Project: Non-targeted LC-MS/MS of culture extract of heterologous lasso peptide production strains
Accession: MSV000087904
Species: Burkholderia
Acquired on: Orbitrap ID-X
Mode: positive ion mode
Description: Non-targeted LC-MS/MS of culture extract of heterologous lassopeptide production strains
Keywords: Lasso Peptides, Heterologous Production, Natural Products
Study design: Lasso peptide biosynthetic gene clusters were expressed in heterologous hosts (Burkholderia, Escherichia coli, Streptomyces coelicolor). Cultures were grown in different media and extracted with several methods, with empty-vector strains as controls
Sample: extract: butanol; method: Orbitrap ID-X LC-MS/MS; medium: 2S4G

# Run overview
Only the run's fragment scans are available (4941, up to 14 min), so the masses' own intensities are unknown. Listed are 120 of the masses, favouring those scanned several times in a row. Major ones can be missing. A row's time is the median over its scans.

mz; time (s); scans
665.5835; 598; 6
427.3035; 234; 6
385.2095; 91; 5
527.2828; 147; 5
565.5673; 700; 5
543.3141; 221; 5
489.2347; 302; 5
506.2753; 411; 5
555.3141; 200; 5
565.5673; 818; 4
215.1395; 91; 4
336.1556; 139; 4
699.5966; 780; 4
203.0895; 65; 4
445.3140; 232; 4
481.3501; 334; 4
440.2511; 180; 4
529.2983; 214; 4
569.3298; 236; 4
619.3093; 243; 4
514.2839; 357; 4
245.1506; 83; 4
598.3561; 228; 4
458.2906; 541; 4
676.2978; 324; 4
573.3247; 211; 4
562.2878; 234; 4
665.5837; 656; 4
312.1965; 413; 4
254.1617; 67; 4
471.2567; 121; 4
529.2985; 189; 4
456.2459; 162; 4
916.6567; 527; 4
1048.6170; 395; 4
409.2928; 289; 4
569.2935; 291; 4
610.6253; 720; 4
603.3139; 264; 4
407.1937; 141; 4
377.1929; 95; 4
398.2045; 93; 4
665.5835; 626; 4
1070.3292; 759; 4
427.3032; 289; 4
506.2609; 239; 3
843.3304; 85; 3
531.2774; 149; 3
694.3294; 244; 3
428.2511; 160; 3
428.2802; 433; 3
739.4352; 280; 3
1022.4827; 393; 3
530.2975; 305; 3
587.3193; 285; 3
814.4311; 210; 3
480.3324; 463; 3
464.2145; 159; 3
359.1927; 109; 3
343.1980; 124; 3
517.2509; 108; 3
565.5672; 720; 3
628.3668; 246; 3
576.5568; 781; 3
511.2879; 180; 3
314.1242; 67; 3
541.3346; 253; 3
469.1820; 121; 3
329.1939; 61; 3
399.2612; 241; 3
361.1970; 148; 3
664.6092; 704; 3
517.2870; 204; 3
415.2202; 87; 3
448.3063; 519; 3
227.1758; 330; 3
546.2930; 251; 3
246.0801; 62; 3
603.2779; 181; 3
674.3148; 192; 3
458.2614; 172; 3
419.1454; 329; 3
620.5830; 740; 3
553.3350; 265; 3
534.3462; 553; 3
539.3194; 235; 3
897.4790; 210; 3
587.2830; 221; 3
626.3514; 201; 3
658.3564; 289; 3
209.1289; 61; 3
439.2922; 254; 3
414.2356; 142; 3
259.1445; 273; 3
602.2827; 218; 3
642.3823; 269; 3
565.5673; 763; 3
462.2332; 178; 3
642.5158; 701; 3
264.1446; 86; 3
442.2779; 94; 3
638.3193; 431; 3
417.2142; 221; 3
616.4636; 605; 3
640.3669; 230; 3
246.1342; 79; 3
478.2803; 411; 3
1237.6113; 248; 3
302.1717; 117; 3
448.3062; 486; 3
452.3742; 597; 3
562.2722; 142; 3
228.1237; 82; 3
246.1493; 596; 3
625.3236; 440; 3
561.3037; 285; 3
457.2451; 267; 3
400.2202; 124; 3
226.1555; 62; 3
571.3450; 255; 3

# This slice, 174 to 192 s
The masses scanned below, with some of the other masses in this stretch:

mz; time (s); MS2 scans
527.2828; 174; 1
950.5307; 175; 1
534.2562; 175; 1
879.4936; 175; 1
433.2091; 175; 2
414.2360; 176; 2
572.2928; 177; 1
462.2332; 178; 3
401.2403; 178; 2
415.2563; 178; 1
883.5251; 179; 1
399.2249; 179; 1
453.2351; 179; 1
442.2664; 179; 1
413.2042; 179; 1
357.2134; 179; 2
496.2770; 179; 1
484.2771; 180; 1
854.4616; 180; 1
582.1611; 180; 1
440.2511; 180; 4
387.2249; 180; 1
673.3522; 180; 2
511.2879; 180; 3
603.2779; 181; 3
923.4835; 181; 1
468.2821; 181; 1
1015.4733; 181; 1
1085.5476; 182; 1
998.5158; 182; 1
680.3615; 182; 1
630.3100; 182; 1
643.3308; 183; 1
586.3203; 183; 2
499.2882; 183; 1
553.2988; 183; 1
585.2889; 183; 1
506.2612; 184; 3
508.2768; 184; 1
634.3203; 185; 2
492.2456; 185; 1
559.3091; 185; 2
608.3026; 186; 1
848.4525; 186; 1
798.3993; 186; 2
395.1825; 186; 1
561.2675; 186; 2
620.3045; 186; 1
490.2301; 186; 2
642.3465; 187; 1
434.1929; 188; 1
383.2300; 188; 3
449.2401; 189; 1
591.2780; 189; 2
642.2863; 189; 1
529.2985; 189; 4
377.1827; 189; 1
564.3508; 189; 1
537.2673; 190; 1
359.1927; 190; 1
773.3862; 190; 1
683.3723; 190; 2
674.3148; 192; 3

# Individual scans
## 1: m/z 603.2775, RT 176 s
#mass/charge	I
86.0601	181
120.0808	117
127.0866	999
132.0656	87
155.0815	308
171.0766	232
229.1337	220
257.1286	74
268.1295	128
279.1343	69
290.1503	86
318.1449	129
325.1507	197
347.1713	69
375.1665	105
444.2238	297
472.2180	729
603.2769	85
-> C28H39N6O9+; most likely C28H38N6O9 as [M+H]+. No structure assigned.
Ranked candidates for C28H38N6O9 [M+H]+:
  NCC(=O)N1CCCC1C(=O)N1CC(O)CC1C(=O)NCC(=O)NC(Cc1ccccc1)C(=O)N1CC(O)CC1C(=O)O (in silico) (0.17)
  NCC(=O)N1CCCC1C(=O)NC(Cc1ccc(O)cc1)C(=O)NCC(=O)N1CCCC1C(=O)N1CC(O)CC1C(=O)O (0.03)
  not listed (0.80)
Peaks:
  86.0601 C4H8NO+
  120.0808 C8H10N+
  127.0866 C6H11N2O+
  132.0656 C5H10NO3+
  155.0815 C7H11N2O2+
  171.0766 C7H11N2O3+
  229.1337 C14H17N2O+
  257.1286 C15H17N2O2+
  268.1295 C12H18N3O4+
  279.1343 C14H19N2O4+
  290.1503 C15H20N3O3+
  318.1449 C16H20N3O4+
  472.2180 C23H30N5O6+
  603.2769 C28H39N6O9+ (precursor)

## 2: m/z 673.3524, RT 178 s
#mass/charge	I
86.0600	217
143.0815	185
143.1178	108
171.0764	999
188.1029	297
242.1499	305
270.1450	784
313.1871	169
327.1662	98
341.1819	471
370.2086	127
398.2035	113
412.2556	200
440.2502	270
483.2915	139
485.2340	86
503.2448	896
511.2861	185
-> C28H49N8O11+; most likely C28H48N8O11 as [M+H]+. No structure assigned.
Peaks:
  86.0600 C4H8NO+
  143.0815 C6H11N2O2+
  143.1178 C7H15N2O+
  171.0764 C7H11N2O3+
  188.1029 C7H14N3O3+
  242.1499 C11H20N3O3+
  270.1450 C12H20N3O4+
  485.2340 C20H33N6O8+
  503.2448 C20H35N6O9+

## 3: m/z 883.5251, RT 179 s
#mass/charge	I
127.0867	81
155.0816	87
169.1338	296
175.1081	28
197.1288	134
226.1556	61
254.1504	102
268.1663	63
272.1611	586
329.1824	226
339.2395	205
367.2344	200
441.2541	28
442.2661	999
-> C40H71N10O12+; most likely C20H35N5O6 as [2M+H]+. No structure assigned. This ion alone may not settle the call.
Peaks:
  127.0867 C6H11N2O+
  155.0816 C7H11N2O2+
  169.1338 C9H17N2O+
  197.1288 C10H17N2O2+
  226.1556 C11H20N3O2+
  254.1504 C12H20N3O3+
  268.1663 C13H22N3O3+
  339.2395 C17H31N4O3+

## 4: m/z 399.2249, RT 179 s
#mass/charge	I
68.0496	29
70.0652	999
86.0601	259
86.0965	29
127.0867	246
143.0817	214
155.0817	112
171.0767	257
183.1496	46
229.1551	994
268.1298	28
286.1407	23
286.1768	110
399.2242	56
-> C18H31N4O6+; most likely C18H30N4O6 as [M+H]+. No structure assigned.
Peaks:
  70.0652 C4H8N+
  86.0601 C4H8NO+
  127.0867 C6H11N2O+
  143.0817 C6H11N2O2+
  155.0817 C7H11N2O2+
  171.0767 C7H11N2O3+
  183.1496 C10H19N2O+
  229.1551 C11H21N2O3+
  286.1768 C13H24N3O4+
  399.2242 C18H31N4O6+ (precursor)

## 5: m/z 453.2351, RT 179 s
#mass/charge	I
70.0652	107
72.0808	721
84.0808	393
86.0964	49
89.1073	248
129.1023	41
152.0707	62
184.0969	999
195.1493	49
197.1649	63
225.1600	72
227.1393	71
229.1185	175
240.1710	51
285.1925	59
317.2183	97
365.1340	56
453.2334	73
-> Tentative composition C21H33N4O7+. This ion alone may not settle the call.
Peaks:
  70.0652 C4H8N+
  72.0808 C4H10N+
  84.0808 C5H10N+
  86.0964 C5H12N+
  89.1073 C4H13N2+
  129.1023 C6H13N2O+
  152.0707 C8H10NO2+
  184.0969 C9H14NO3+
  195.1493 C11H19N2O+
  197.1649 C11H21N2O+
  225.1600 C12H21N2O2+
  227.1393 C11H19N2O3+
  229.1185 C10H17N2O4+
  240.1710 C12H22N3O2+
  285.1925 C13H25N4O3+
  317.2183 C14H29N4O4+
  365.1340 C17H21N2O7+ loss of C4H12N2
  453.2334 C21H33N4O7+ (precursor)

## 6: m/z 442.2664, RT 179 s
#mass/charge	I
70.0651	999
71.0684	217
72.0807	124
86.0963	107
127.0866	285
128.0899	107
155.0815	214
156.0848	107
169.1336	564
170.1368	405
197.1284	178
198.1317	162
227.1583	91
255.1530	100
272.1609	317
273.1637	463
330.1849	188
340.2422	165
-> Elutes with scan 3, and the two masses fit one molecule, C20H35N5O6, as [2M+H]+ there and [M+H]+ here. The ion is then C20H36N5O6+.
Peaks:
  70.0651 C4H8N+
  72.0807 C4H10N+
  86.0963 C5H12N+
  127.0866 C6H11N2O+
  155.0815 C7H11N2O2+
  169.1336 C9H17N2O+
  197.1284 C10H17N2O2+
  272.1609 C12H22N3O4+

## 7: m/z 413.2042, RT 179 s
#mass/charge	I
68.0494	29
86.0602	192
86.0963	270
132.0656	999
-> C18H29N4O7+; most likely C18H28N4O7 as [M+H]+. No structure assigned.
Peaks:
  86.0602 C4H8NO+
  86.0963 C5H12N+
  132.0656 C5H10NO3+

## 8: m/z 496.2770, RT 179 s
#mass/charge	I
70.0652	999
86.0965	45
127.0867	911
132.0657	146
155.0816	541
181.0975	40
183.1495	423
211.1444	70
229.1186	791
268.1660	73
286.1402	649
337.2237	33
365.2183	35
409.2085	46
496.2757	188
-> C23H38N5O7+; most likely C23H37N5O7 as [M+H]+. No structure assigned. Likely class: Polypeptides.
Ranked candidates for C23H37N5O7 [M+H]+:
  CC(C)CC(NC(=O)C1CCCN1)C(=O)NCC(=O)N1CCCC1C(=O)N1CC(O)CC1C(=O)O (in silico) (0.08)
  CCC(C)C(NC(=O)C1CCCN1)C(=O)NCC(=O)N1CCCC1C(=O)N1CC(O)CC1C(=O)O (in silico) (0.03)
  not listed (0.89)
Peaks:
  70.0652 C4H8N+
  86.0965 C5H12N+
  127.0867 C6H11N2O+
  132.0657 C5H10NO3+
  155.0816 C7H11N2O2+
  181.0975 C9H13N2O2+
  183.1495 C10H19N2O+
  211.1444 C11H19N2O2+
  229.1186 C10H17N2O4+
  268.1660 C13H22N3O3+
  286.1402 C12H20N3O5+
  409.2085 C19H29N4O6+ loss of C4H9NO
  496.2757 C23H38N5O7+ (precursor)

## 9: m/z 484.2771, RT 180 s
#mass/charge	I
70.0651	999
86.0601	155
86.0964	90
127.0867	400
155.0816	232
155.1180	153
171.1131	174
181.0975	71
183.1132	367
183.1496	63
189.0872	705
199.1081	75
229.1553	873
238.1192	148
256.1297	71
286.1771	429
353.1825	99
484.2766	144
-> The ion is C22H38N5O7+. Possibly formed in the source.
Peaks:
  70.0651 C4H8N+
  86.0601 C4H8NO+
  86.0964 C5H12N+
  127.0867 C6H11N2O+
  155.0816 C7H11N2O2+
  155.1180 C8H15N2O+
  171.1131 C8H15N2O2+
  181.0975 C9H13N2O2+
  183.1132 C9H15N2O2+
  183.1496 C10H19N2O+
  189.0872 C7H13N2O4+
  199.1081 C9H15N2O3+
  229.1553 C11H21N2O3+
  238.1192 C11H16N3O3+
  256.1297 C11H18N3O4+
  286.1771 C13H24N3O4+
  353.1825 C16H25N4O5+
  484.2766 C22H38N5O7+ (precursor)

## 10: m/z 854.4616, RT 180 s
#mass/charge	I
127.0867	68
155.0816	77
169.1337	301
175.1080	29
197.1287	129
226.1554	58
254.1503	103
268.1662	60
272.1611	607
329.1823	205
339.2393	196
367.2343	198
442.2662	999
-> Fragments with one fitting formula: 169.1337 C9H17N2O+, 155.0816 C7H11N2O2+, 127.0867 C6H11N2O+.

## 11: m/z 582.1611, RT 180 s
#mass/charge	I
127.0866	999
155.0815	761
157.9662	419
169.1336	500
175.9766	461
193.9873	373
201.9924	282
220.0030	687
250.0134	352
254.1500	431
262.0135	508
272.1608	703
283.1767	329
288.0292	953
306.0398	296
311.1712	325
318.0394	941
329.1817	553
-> Fragments with one fitting formula: 169.1336 C9H17N2O+, 155.0815 C7H11N2O2+, 127.0866 C6H11N2O+.

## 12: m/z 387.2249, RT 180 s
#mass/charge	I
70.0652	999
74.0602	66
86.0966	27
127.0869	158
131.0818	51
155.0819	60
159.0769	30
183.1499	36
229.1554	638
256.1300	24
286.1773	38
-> C17H31N4O6+; most likely C17H30N4O6 as [M+H]+. No structure assigned. Likely class: Polypeptides.
Ranked candidates for C17H30N4O6 [M+H]+:
  CCC(C)C(NC(=O)C1CCCN1C(=O)CNC(=O)C(N)C(C)O)C(=O)O (in silico) (0.08)
  CC(C)CC(NC(=O)C1CCCN1C(=O)CNC(=O)C(N)C(C)O)C(=O)O (in silico) (0.05)
  not listed (0.87)
Peaks:
  70.0652 C4H8N+
  74.0602 C3H8NO+
  127.0869 C6H11N2O+
  131.0818 C5H11N2O2+
  155.0819 C7H11N2O2+
  229.1554 C11H21N2O3+

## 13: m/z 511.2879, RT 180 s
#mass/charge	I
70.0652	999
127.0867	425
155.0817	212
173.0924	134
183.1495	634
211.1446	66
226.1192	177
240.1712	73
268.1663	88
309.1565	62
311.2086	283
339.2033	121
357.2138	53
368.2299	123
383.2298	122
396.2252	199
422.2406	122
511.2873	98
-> C23H39N6O7+; most likely C23H38N6O7 as [M+H]+. No structure assigned. Likely class: Polypeptides.
Peaks:
  70.0652 C4H8N+
  127.0867 C6H11N2O+
  155.0817 C7H11N2O2+
  173.0924 C7H13N2O3+
  183.1495 C10H19N2O+
  211.1446 C11H19N2O2+
  226.1192 C10H16N3O3+
  240.1712 C12H22N3O2+
  268.1663 C13H22N3O3+
  309.1565 C14H21N4O4+
  311.2086 C15H27N4O3+
  339.2033 C16H27N4O4+
  357.2138 C16H29N4O5+
  368.2299 C17H30N5O4+
  383.2298 C18H31N4O5+
  396.2252 C18H30N5O5+
  422.2406 C20H32N5O5+ loss of C3H7NO2
  511.2873 C23H39N6O7+ (precursor)

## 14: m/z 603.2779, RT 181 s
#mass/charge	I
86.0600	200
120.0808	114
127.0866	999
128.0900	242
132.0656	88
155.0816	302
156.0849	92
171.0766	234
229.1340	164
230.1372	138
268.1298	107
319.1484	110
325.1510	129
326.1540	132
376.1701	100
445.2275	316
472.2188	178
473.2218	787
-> C28H39N6O9+; most likely C28H38N6O9 as [M+H]+. No structure assigned.
Peaks:
  86.0600 C4H8NO+
  120.0808 C8H10N+
  127.0866 C6H11N2O+
  132.0656 C5H10NO3+
  155.0816 C7H11N2O2+
  171.0766 C7H11N2O3+
  229.1340 C14H17N2O+
  268.1298 C12H18N3O4+
  325.1510 C14H21N4O5+
  326.1540 C23H20NO+
  472.2188 C23H30N5O6+

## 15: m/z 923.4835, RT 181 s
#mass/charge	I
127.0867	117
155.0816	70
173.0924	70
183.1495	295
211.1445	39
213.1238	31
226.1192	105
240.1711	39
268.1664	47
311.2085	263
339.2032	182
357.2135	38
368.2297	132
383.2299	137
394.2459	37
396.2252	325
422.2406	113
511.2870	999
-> Fragments with one fitting formula: 173.0924 C7H13N2O3+, 155.0816 C7H11N2O2+, 127.0867 C6H11N2O+.

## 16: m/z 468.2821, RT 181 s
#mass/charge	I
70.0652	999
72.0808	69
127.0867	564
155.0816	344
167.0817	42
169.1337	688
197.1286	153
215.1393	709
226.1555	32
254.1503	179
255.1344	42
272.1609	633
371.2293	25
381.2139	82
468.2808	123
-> C22H38N5O6+; most likely C22H37N5O6 as [M+H]+. No structure assigned. Likely class: Polypeptides.
Ranked candidates for C22H37N5O6 [M+H]+:
  CC(C)C(NC(=O)C1CCCN1C(=O)CNC(=O)C(NC(=O)C1CCCN1)C(C)C)C(=O)O (in silico) (0.22)
  not listed (0.78)
Peaks:
  70.0652 C4H8N+
  72.0808 C4H10N+
  127.0867 C6H11N2O+
  155.0816 C7H11N2O2+
  167.0817 C8H11N2O2+
  169.1337 C9H17N2O+
  197.1286 C10H17N2O2+
  215.1393 C10H19N2O3+
  254.1503 C12H20N3O3+
  255.1344 C12H19N2O4+
  272.1609 C12H22N3O4+
  381.2139 C18H29N4O5+ loss of C4H9NO
  468.2808 C22H38N5O6+ (precursor)

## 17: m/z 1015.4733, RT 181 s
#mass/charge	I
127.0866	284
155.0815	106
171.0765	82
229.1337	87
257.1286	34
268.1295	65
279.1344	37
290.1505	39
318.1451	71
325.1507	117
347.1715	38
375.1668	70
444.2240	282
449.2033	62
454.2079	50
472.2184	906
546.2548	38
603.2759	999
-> Tentative composition C46H67N10O16+. This ion alone may not settle the call.
Peaks:
  127.0866 C6H11N2O+
  155.0815 C7H11N2O2+
  171.0765 C7H11N2O3+
  229.1337 C14H17N2O+
  268.1295 C12H18N3O4+
  318.1451 C16H20N3O4+

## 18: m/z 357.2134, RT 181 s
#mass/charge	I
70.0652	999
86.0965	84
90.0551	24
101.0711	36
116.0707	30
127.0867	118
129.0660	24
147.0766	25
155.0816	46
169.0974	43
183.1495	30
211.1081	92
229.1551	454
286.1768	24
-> [M+H]+ of C16H28N4O5; a weak lead is CCC(C)C(NC(=O)C1CCCN1C(=O)CNC(=O)C(C)N)C(=O)O or something close to it. Likely class: Polypeptides.
Ranked candidates for C16H28N4O5 [M+H]+:
  CCC(C)C(NC(=O)C1CCCN1C(=O)CNC(=O)C(C)N)C(=O)O (0.24)
  CC(C)CC(NC(=O)C1CCCN1C(=O)CNC(=O)C(C)N)C(=O)O (in silico) (0.03)
  not listed (0.73)
Peaks:
  70.0652 C4H8N+
  86.0965 C5H12N+
  127.0867 C6H11N2O+
  155.0816 C7H11N2O2+
  169.0974 C8H13N2O2+
  211.1081 C10H15N2O3+
  229.1551 C11H21N2O3+

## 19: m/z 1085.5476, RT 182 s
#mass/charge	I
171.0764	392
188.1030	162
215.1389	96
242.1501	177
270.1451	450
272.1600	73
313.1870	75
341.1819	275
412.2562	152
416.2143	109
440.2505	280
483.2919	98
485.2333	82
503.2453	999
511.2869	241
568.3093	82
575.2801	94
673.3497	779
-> Fragments with one fitting formula: 171.0764 C7H11N2O3+.

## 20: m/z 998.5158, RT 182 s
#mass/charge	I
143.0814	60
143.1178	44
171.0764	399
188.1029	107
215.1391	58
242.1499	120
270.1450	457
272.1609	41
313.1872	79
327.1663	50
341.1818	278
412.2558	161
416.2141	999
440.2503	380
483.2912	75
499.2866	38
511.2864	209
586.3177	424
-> Tentative composition C46H69N12O13+. What was isolated is the M+1 isotope of that ion.

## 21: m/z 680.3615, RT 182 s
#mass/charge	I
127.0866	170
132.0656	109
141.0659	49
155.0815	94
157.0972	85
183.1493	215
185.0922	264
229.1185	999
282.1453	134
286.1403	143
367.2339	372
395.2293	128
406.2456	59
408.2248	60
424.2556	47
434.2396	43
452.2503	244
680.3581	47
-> C31H50N7O10+; most likely C31H49N7O10 as [M+H]+. No structure assigned. Likely class: Polypeptides.
Peaks:
  127.0866 C6H11N2O+
  132.0656 C5H10NO3+
  141.0659 C6H9N2O2+
  155.0815 C7H11N2O2+
  157.0972 C7H13N2O2+
  183.1493 C10H19N2O+
  185.0922 C8H13N2O3+
  229.1185 C10H17N2O4+
  406.2456 C20H32N5O4+
  408.2248 C19H30N5O5+
  680.3581 C31H50N7O10+ (precursor)

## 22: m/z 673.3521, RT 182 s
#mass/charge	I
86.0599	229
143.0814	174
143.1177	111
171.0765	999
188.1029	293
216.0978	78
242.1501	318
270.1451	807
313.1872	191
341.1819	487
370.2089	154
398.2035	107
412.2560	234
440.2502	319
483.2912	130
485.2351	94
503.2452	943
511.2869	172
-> C28H49N8O11+; most likely C28H48N8O11 as [M+H]+. No structure assigned.
Peaks:
  86.0599 C4H8NO+
  143.0814 C6H11N2O2+
  143.1177 C7H15N2O+
  171.0765 C7H11N2O3+
  188.1029 C7H14N3O3+
  216.0978 C8H14N3O4+
  242.1501 C11H20N3O3+
  270.1451 C12H20N3O4+
  313.1872 C14H25N4O4+
  370.2089 C16H28N5O5+
  412.2560 C19H34N5O5+
  485.2351 C20H33N6O8+
  503.2452 C20H35N6O9+

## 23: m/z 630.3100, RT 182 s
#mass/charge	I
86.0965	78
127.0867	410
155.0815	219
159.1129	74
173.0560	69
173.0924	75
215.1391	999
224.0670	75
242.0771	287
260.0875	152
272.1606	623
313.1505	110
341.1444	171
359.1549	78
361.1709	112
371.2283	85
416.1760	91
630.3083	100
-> C26H44N7O11+; most likely C26H43N7O11 as [M+H]+. No structure assigned. Likely class: Polypeptides.
Peaks:
  86.0965 C5H12N+
  127.0867 C6H11N2O+
  155.0815 C7H11N2O2+
  159.1129 C7H15N2O2+
  173.0560 C6H9N2O4+
  173.0924 C7H13N2O3+
  215.1391 C10H19N2O3+
  224.0670 C9H10N3O4+
  242.0771 C9H12N3O5+
  260.0875 C9H14N3O6+
  272.1606 C12H22N3O4+
  341.1444 C13H25O10+
  359.1549 C13H27O11+
  630.3083 C26H44N7O11+ (precursor)

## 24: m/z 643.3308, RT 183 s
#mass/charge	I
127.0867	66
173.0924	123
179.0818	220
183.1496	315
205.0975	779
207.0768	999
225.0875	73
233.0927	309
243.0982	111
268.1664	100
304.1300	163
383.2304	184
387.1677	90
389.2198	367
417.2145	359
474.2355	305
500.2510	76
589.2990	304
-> Precursor loses 3 H2O to 589.2990. Fragments with one fitting formula: 173.0924 C7H13N2O3+, 127.0867 C6H11N2O+.

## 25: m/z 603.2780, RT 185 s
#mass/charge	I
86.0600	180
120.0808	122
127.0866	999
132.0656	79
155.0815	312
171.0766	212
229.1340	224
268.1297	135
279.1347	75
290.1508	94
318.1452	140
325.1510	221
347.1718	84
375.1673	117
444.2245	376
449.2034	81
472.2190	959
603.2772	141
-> C28H39N6O9+; most likely C28H38N6O9 as [M+H]+. No structure assigned.
Ranked candidates for C28H38N6O9 [M+H]+:
  NCC(=O)N1CCCC1C(=O)N1CC(O)CC1C(=O)NCC(=O)NC(Cc1ccccc1)C(=O)N1CC(O)CC1C(=O)O (in silico) (0.17)
  NCC(=O)N1CCCC1C(=O)NC(Cc1ccc(O)cc1)C(=O)NCC(=O)N1CCCC1C(=O)N1CC(O)CC1C(=O)O (0.03)
  not listed (0.80)
Peaks:
  86.0600 C4H8NO+
  120.0808 C8H10N+
  127.0866 C6H11N2O+
  132.0656 C5H10NO3+
  155.0815 C7H11N2O2+
  171.0766 C7H11N2O3+
  229.1340 C14H17N2O+
  268.1297 C12H18N3O4+
  290.1508 C15H20N3O3+
  318.1452 C16H20N3O4+
  325.1510 C14H21N4O5+
  347.1718 C17H23N4O4+
  375.1673 C18H23N4O5+
  449.2034 C21H29N4O7+
  472.2190 C23H30N5O6+
  603.2772 C28H39N6O9+ (precursor)

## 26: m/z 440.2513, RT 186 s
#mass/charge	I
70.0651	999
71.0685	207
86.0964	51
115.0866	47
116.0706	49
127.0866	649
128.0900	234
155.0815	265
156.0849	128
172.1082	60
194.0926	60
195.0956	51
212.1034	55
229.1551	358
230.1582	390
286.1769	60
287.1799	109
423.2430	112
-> C20H34N5O6+; most likely C20H33N5O6 as [M+H]+. No structure assigned. Likely class: Polypeptides.
Peaks:
  70.0651 C4H8N+
  86.0964 C5H12N+
  115.0866 C5H11N2O+
  116.0706 C5H10NO2+
  127.0866 C6H11N2O+
  155.0815 C7H11N2O2+
  172.1082 C7H14N3O2+
  194.0926 C9H12N3O2+
  212.1034 C9H14N3O3+
  229.1551 C11H21N2O3+
  286.1769 C13H24N3O4+

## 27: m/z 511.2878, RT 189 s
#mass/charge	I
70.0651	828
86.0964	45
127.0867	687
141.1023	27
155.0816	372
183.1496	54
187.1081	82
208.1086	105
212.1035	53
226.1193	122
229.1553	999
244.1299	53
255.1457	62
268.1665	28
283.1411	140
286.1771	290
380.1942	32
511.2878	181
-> C23H39N6O7+; most likely C23H38N6O7 as [M+H]+. No structure assigned.
Peaks:
  70.0651 C4H8N+
  86.0964 C5H12N+
  127.0867 C6H11N2O+
  155.0816 C7H11N2O2+
  183.1496 C10H19N2O+
  187.1081 C8H15N2O3+
  208.1086 C10H14N3O2+
  212.1035 C9H14N3O3+
  226.1193 C10H16N3O3+
  229.1553 C11H21N2O3+
  244.1299 C10H18N3O4+
  255.1457 C11H19N4O3+
  283.1411 C12H19N4O4+
  286.1771 C13H24N3O4+
  511.2878 C23H39N6O7+ (precursor)

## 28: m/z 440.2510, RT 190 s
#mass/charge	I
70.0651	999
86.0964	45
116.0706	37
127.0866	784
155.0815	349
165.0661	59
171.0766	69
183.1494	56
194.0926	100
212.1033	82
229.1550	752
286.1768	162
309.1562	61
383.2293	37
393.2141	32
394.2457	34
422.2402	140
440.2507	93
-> C20H34N5O6+; most likely C20H33N5O6 as [M+H]+. No structure assigned. Likely class: Polypeptides.
Peaks:
  70.0651 C4H8N+
  86.0964 C5H12N+
  127.0866 C6H11N2O+
  155.0815 C7H11N2O2+
  165.0661 C8H9N2O2+
  171.0766 C7H11N2O3+
  183.1494 C10H19N2O+
  194.0926 C9H12N3O2+
  212.1033 C9H14N3O3+
  229.1550 C11H21N2O3+
  286.1768 C13H24N3O4+
  309.1562 C14H21N4O4+
  422.2402 C20H32N5O5+ loss of H2O
  440.2507 C20H34N5O6+ (precursor)

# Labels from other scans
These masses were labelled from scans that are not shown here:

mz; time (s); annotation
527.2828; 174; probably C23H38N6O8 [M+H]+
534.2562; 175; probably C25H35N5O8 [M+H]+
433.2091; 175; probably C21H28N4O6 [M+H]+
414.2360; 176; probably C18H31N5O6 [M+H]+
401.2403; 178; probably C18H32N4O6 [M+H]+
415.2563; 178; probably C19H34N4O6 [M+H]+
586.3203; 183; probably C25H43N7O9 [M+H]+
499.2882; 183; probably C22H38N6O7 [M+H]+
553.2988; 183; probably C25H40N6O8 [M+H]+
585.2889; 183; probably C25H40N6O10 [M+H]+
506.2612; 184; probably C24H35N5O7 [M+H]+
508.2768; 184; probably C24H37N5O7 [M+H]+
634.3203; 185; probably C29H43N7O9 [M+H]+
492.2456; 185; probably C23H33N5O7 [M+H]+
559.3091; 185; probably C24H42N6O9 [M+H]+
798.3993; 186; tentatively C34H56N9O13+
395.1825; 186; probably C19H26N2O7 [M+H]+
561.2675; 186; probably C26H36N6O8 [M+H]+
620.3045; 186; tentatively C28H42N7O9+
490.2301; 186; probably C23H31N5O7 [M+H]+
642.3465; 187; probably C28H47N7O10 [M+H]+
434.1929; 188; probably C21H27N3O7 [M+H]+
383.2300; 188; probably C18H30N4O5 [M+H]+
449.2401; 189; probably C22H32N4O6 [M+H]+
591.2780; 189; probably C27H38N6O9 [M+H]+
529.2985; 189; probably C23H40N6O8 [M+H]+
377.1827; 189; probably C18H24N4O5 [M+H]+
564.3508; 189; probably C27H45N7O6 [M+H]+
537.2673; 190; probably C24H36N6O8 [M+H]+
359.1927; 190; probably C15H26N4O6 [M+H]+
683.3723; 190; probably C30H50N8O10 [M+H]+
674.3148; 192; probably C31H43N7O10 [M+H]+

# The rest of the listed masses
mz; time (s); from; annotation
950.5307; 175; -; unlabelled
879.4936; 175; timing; probably [2M+H]+ of the molecule that gives 440.2511 (C20H33N5O6)
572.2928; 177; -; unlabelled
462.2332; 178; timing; probably [M+Na]+ of the molecule that gives 440.2511 (C20H33N5O6)
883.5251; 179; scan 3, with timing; probably [2M+H]+ of the molecule that gives 442.2664 (C20H35N5O6)
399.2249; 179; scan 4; probably C18H30N4O6 [M+H]+
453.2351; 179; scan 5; tentatively C21H33N4O7+
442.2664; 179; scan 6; probably C20H35N5O6 [M+H]+
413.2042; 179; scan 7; probably C18H28N4O7 [M+H]+
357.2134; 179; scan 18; tentatively CCC(C)C(NC(=O)C1CCCN1C(=O)CNC(=O)C(C)N)C(=O)O or an isomer, C16H28N4O5 [M+H]+
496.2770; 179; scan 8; probably C23H37N5O7 [M+H]+
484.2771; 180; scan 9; C22H38N5O7+
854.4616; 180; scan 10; unlabelled
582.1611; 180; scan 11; unlabelled
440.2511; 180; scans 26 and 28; probably C20H33N5O6 [M+H]+
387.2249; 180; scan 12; probably C17H30N4O6 [M+H]+
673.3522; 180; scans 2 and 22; probably C28H48N8O11 [M+H]+
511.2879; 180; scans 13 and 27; probably C23H38N6O7 [M+H]+
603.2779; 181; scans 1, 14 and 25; probably C28H38N6O9 [M+H]+
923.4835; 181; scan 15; unlabelled
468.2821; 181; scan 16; probably C22H37N5O6 [M+H]+
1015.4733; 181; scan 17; tentatively C46H67N10O16+
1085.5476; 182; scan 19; unlabelled
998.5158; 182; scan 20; perhaps an isotope peak of C46H69N12O13+
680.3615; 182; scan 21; probably C31H49N7O10 [M+H]+
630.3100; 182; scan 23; probably C26H43N7O11 [M+H]+
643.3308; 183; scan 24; unlabelled
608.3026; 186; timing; probably [M+Na]+ of the molecule that gives 586.3203 (C25H43N7O9)
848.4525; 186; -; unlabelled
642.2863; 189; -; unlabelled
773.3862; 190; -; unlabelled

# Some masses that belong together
- At 179 s, 2 masses probably come from one molecule, C20H35N5O6: 442.2664 [M+H]+ and 883.5251 [2M+H]+.
- At 180 s, 3 masses probably come from one molecule, C20H33N5O6: 440.2511 [M+H]+, 462.2332 [M+Na]+ and 879.4936 [2M+H]+.
- At 183 s, 2 masses probably come from one molecule, C25H43N7O9: 586.3203 [M+H]+ and 608.3026 [M+Na]+.